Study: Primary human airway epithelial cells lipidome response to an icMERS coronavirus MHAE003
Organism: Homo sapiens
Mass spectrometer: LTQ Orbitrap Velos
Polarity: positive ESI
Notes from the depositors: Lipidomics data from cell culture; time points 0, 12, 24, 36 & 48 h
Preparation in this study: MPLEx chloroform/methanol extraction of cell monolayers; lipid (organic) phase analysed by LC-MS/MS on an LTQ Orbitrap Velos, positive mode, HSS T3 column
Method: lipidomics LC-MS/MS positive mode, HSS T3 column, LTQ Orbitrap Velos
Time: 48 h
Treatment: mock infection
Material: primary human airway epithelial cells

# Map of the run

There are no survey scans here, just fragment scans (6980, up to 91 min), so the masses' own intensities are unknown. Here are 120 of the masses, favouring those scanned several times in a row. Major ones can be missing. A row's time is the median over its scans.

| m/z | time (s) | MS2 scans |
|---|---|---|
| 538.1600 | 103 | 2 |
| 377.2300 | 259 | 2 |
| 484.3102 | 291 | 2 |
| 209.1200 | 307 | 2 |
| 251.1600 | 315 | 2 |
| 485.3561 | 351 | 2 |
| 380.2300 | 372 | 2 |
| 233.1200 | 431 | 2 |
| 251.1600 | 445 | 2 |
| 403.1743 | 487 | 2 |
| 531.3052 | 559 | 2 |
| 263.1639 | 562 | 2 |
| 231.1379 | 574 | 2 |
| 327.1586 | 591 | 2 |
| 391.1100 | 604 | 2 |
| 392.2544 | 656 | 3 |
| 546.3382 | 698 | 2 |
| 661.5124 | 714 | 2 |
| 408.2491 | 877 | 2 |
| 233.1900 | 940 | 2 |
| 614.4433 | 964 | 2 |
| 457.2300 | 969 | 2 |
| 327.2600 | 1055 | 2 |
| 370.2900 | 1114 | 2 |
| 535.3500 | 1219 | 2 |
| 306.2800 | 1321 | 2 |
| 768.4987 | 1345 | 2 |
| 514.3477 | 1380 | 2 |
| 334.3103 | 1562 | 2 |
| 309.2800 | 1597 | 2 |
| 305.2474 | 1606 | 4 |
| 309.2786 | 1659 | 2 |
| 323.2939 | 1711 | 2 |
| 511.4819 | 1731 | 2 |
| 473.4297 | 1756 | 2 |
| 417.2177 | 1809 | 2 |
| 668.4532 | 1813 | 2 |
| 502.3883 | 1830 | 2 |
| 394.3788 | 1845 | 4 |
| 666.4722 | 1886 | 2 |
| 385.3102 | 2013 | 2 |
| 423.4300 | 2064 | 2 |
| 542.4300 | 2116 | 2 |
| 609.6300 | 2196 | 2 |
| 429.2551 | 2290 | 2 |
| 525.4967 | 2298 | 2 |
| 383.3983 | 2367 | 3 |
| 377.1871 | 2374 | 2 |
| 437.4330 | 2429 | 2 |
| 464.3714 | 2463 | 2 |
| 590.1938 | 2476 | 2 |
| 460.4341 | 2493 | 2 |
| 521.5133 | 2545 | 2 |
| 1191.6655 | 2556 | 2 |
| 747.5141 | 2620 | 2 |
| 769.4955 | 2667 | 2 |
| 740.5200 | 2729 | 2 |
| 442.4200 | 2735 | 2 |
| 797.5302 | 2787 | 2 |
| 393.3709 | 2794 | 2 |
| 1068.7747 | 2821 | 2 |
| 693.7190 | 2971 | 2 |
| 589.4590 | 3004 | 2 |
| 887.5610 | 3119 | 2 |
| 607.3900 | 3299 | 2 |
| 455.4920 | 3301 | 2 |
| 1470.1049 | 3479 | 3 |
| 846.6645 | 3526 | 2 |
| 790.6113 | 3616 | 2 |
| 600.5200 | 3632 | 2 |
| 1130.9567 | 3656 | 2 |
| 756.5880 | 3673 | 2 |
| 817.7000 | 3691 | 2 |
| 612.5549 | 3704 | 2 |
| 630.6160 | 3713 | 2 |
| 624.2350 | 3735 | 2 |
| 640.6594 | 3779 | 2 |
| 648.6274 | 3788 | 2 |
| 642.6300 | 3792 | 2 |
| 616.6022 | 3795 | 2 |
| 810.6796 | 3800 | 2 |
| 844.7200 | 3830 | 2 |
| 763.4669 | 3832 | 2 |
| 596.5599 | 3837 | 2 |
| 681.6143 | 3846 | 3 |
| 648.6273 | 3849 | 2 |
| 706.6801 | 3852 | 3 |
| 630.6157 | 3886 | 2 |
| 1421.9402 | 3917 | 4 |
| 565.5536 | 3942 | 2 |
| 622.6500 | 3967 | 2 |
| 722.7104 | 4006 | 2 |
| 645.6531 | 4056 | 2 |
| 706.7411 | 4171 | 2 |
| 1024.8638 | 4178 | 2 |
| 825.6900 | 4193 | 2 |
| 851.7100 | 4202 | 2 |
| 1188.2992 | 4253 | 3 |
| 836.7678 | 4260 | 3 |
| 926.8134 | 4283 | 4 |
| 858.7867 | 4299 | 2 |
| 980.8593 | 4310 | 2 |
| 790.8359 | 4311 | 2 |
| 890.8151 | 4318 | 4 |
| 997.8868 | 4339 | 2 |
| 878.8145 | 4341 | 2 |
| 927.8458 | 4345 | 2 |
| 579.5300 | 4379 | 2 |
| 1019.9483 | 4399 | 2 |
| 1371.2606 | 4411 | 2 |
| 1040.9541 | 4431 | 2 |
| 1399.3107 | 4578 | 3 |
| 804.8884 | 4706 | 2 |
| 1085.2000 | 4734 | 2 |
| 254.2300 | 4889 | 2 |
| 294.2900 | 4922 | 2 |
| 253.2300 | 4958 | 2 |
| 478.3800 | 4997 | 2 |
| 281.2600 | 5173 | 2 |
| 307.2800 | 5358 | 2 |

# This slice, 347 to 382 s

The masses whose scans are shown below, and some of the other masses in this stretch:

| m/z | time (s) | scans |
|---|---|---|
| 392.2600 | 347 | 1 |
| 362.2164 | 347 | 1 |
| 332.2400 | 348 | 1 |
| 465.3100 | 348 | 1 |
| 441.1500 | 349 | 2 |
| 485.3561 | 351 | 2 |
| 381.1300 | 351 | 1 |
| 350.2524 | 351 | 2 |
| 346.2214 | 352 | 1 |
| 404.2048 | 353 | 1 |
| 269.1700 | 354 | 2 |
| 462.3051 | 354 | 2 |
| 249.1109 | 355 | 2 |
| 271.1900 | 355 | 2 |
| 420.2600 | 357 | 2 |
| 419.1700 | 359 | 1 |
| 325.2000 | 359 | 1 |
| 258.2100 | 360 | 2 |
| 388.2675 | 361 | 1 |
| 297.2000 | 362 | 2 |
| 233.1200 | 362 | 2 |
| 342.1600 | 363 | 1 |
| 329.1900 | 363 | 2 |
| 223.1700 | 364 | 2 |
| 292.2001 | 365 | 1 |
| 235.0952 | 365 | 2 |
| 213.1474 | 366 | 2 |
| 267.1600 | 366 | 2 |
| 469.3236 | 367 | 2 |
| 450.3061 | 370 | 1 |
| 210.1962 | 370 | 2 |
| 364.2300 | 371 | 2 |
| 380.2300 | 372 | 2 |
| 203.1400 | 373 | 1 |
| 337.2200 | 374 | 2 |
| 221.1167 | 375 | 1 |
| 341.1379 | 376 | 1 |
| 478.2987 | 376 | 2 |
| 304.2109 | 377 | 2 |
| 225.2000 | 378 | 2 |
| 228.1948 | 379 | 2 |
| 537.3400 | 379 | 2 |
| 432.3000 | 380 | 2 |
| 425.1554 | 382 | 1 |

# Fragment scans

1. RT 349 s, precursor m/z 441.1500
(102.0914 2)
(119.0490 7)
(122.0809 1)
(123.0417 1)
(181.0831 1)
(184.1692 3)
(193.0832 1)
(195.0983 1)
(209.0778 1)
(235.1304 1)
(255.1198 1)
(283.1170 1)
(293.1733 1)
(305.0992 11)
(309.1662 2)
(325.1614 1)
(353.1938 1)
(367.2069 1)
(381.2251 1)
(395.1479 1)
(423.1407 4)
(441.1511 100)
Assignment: Likely formula C22H26O8 ([M+Na]+, ion C22H26NaO8+). Likely class: Benzene and substituted derivatives.
Candidates for C22H26O8 [M+Na]+, with the chance of each: Cc1ccc(C(=O)OCC(O)C(O)C(O)C(O)COC(=O)c2ccc(C)cc2)cc1 (in silico) 13%; O=C(Cc1ccccc1)OCC(O)C(O)C(O)C(O)COC(=O)Cc1ccccc1 3%; none of these 84%

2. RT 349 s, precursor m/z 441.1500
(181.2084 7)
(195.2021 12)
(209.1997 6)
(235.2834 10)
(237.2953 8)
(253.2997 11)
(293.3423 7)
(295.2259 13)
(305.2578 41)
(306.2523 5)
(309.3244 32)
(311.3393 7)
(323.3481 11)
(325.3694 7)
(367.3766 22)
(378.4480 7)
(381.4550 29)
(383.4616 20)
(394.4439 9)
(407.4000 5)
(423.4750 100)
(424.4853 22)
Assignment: Ion formula C22H26NaO8+; adduct and structure open. A better scan would help confirm this.

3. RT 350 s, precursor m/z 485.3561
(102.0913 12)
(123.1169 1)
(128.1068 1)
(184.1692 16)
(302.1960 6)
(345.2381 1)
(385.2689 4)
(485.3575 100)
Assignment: Likely formula C26H48N2O6 ([M+H]+, ion C26H49N2O6+). Likely class: Piperidines.
Candidates for C26H48N2O6 [M+H]+, with the chance of each: CC1(C)CC(OC(=O)CCC(=O)OC2CC(C)(C)N(CCO)C(C)(C)C2)CC(C)(C)N1CCO 49%; CCON1C(C)(C)CC(OC(=O)CCC(=O)OC2CC(C)(C)N(OCC)C(C)(C)C2)CC1(C)C 5%; none of these 46%

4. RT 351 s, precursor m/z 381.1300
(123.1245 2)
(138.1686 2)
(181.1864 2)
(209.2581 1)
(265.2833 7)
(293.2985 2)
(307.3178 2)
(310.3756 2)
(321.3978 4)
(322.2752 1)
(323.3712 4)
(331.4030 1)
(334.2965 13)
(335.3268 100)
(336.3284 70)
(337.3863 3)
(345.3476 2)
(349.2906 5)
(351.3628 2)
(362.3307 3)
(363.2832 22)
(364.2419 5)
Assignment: Ion formula probably C20H22NaO6+. This ion alone may not settle the call. Some main peaks are unassigned, so the spectrum may be mixed.

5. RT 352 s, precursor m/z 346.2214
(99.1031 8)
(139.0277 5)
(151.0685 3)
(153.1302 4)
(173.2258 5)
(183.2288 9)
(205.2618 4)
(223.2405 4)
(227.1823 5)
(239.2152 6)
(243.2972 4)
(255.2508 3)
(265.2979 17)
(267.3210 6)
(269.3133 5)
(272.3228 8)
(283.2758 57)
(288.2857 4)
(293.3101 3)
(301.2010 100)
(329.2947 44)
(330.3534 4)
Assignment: Ion formula probably C17H32NO6+. A better scan would help confirm this.

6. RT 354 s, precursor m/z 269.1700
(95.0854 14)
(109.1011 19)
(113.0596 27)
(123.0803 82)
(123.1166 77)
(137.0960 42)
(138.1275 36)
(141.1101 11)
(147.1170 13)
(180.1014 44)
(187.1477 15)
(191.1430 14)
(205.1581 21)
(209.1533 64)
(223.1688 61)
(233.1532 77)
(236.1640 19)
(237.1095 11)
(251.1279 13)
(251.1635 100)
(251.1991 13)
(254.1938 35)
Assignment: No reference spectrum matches. No formula scored well. Low-mass fragments fit 147.1170 C11H15+, 138.1275 C9H16N+, 123.1166 C9H15+, 109.1011 C8H13+, 95.0854 C7H11+.

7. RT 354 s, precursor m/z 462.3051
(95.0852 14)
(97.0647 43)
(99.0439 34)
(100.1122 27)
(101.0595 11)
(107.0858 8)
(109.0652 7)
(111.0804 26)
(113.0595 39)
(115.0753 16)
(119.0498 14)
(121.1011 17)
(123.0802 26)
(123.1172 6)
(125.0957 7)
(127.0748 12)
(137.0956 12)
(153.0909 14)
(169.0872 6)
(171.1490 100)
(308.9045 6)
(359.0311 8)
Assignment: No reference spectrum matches. No formula scored well. Low-mass fragments fit 123.1172 C9H15+, 121.1011 C9H13+, 107.0858 C8H11+, 100.1122 C6H14N+, 95.0852 C7H11+.

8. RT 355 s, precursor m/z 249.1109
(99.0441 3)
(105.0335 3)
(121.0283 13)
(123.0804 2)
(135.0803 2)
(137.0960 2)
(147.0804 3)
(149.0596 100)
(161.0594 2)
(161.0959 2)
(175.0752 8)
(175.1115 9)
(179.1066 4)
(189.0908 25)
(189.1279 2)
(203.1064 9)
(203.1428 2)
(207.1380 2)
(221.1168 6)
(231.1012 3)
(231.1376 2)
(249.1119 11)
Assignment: Ion formula C14H17O4+; adduct and structure open.

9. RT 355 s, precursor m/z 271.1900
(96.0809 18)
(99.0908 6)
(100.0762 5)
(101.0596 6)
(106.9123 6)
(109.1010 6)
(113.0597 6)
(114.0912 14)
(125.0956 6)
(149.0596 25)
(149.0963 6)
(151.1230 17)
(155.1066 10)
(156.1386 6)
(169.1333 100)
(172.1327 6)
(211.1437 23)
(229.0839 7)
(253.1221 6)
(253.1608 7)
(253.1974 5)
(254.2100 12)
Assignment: Ion formula probably C15H27O4+. A better scan would help confirm this.

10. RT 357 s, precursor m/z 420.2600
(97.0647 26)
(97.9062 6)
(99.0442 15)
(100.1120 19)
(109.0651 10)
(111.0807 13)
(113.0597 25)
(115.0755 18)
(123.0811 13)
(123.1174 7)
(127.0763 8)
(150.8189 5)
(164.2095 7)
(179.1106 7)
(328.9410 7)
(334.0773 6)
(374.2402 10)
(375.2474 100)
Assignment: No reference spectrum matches. No formula scored well. Low-mass fragments fit 127.0763 C7H11O2+, 123.1174 C9H15+, 123.0811 C8H11O+, 100.1120 C6H14N+.

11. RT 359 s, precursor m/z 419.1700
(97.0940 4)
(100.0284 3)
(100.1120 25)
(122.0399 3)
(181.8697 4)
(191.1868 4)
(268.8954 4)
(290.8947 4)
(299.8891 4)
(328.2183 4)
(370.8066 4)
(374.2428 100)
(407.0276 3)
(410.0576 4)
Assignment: Ion formula probably C22H27O8+. This ion alone may not settle the call. Some main peaks are unassigned, so the spectrum may be mixed.

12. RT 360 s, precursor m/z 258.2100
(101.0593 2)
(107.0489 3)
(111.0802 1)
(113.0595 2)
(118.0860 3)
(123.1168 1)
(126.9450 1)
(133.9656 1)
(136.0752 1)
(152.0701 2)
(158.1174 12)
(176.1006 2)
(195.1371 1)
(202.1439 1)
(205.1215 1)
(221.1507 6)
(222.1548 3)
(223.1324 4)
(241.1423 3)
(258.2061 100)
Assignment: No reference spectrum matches. No formula scored well.

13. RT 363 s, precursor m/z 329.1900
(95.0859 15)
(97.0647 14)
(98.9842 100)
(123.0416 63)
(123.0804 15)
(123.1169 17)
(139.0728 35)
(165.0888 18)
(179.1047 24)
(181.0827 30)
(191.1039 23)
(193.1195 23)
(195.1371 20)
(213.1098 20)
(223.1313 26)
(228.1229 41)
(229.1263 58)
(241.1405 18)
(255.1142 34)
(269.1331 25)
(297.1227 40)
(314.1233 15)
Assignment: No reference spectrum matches. No formula scored well. Low-mass fragments fit 123.1169 C9H15+, 95.0859 C7H11+.

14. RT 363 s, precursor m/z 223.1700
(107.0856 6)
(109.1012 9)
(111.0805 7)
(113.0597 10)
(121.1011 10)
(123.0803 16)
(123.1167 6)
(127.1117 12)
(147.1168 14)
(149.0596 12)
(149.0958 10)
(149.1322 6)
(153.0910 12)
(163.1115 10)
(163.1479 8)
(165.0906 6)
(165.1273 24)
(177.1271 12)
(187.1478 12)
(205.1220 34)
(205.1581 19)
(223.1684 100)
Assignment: Likely formula C14H22O2 ([M+H]+, ion C14H23O2+).

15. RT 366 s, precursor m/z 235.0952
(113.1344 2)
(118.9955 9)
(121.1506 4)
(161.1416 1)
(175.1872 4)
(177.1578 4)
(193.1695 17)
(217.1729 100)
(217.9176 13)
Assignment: Ion formula C13H15O4+; adduct and structure open. A better scan would help confirm this. Some main peaks are unassigned, so the spectrum may be mixed.

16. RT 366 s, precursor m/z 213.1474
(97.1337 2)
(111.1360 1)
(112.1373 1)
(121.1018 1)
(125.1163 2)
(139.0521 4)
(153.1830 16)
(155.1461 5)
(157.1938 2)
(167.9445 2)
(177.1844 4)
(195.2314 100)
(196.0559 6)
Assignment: Ion formula C12H21O3+; adduct and structure open. A better scan would help confirm this. Some main peaks are unassigned, so the spectrum may be mixed.

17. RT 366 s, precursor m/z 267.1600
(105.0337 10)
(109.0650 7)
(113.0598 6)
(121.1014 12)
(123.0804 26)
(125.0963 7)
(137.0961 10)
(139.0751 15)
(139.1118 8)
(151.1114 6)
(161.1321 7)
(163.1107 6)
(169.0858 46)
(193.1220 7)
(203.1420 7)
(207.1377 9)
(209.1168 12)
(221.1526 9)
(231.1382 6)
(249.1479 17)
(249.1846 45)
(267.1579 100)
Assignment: Likely formula C15H22O4 ([M+H]+, ion C15H23O4+).

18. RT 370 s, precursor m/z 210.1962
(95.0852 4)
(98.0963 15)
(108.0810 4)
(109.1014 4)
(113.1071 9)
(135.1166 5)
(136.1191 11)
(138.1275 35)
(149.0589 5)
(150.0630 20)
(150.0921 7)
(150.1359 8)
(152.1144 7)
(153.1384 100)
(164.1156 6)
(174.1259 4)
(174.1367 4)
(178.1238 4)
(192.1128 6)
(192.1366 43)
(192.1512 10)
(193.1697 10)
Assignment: Ion formula probably C12H24N3+.

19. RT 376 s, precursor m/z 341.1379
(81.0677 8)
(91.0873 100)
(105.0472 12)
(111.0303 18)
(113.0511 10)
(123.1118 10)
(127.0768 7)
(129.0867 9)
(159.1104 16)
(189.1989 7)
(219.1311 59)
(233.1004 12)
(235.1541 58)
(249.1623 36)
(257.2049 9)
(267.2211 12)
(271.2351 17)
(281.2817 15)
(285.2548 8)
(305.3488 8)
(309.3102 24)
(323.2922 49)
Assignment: Ion formula C20H21O5+; adduct and structure open. A better scan would help confirm this. Some main peaks are unassigned, so the spectrum may be mixed.

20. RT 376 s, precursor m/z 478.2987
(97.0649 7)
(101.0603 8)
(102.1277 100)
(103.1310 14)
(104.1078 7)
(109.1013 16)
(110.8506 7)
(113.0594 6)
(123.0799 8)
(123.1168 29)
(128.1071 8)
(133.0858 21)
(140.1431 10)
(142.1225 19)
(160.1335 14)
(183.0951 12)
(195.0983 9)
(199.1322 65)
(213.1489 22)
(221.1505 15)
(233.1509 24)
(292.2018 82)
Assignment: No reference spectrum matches. No formula scored well. Low-mass fragments fit 140.1431 C9H18N+, 123.1168 C9H15+, 109.1013 C8H13+, 102.1277 C6H16N+, 101.0603 C5H9O2+.

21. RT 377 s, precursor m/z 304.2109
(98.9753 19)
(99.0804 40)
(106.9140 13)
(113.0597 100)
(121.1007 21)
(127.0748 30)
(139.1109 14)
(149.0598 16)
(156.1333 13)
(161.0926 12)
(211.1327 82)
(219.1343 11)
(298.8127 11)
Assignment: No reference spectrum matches. Tentative formulas, best first: C15H30NO5+ 0.58. Assuming C15H30NO5+: fragments: 211.1327 C12H19O3+, 127.0748 C7H11O2+, 113.0597 C6H9O2+, 99.0804 C6H11O+.

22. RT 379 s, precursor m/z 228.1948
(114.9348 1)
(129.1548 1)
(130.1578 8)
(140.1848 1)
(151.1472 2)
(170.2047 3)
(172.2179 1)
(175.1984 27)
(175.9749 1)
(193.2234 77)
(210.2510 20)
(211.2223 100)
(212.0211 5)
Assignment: Ion formula C13H26NO2+; adduct and structure open. A better scan would help confirm this. Some main peaks are unassigned, so the spectrum may be mixed.

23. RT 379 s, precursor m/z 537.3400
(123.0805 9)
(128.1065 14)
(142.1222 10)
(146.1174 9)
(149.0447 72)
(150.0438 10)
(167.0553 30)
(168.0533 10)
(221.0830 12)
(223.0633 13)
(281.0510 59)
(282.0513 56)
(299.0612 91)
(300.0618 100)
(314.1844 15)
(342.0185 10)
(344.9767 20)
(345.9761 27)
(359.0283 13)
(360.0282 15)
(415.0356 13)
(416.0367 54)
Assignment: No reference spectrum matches. No formula scored well.

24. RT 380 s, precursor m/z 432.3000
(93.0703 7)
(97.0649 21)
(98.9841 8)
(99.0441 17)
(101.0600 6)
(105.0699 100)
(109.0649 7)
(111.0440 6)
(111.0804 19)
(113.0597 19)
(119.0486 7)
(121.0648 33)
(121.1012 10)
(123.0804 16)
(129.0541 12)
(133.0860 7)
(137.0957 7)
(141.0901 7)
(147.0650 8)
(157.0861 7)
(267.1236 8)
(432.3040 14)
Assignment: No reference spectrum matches. No formula scored well. Low-mass fragments fit 121.1012 C9H13+, 105.0699 C8H9+, 93.0703 C7H9+.

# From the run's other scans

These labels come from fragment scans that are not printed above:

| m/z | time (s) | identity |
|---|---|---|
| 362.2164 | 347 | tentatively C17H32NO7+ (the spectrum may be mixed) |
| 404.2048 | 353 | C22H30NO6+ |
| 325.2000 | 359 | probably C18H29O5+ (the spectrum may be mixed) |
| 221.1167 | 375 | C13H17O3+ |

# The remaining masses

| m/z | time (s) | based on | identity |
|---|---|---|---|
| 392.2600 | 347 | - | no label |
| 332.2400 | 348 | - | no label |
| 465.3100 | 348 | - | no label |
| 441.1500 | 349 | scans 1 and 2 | probably C22H26O8 [M+Na]+ |
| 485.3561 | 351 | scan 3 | probably C26H48N2O6 [M+H]+ |
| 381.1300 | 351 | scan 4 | tentatively C20H22NaO6+ (the spectrum may be mixed) |
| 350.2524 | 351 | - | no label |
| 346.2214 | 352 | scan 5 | tentatively C17H32NO6+ |
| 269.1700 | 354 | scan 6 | no label |
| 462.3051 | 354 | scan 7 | no label |
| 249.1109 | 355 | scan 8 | C14H17O4+ |
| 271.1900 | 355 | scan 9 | tentatively C15H27O4+ |
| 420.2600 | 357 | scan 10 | no label |
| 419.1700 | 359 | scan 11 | tentatively C22H27O8+ (the spectrum may be mixed) |
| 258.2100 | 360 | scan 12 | no label |
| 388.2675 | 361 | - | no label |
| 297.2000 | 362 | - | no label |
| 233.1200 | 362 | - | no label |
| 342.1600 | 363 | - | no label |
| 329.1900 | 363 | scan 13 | no label |
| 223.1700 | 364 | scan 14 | probably C14H22O2 [M+H]+ |
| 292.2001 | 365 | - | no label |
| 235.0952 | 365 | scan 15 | probably C13H15O4+ (the spectrum may be mixed) |
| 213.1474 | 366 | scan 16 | probably C12H21O3+ (the spectrum may be mixed) |
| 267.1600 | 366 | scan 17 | probably C15H22O4 [M+H]+ |
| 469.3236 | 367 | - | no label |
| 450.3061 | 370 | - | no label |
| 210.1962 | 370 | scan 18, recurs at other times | tentatively C12H24N3+ (perhaps background, or a peak's tail) |
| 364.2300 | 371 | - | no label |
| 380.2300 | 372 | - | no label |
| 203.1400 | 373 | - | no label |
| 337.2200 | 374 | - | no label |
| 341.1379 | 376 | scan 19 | probably C20H21O5+ (the spectrum may be mixed) |
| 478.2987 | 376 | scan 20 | no label |
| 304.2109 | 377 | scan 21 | no label |
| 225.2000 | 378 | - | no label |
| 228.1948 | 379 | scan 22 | probably C13H26NO2+ (the spectrum may be mixed) |
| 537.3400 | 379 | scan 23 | no label |
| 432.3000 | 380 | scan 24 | no label |
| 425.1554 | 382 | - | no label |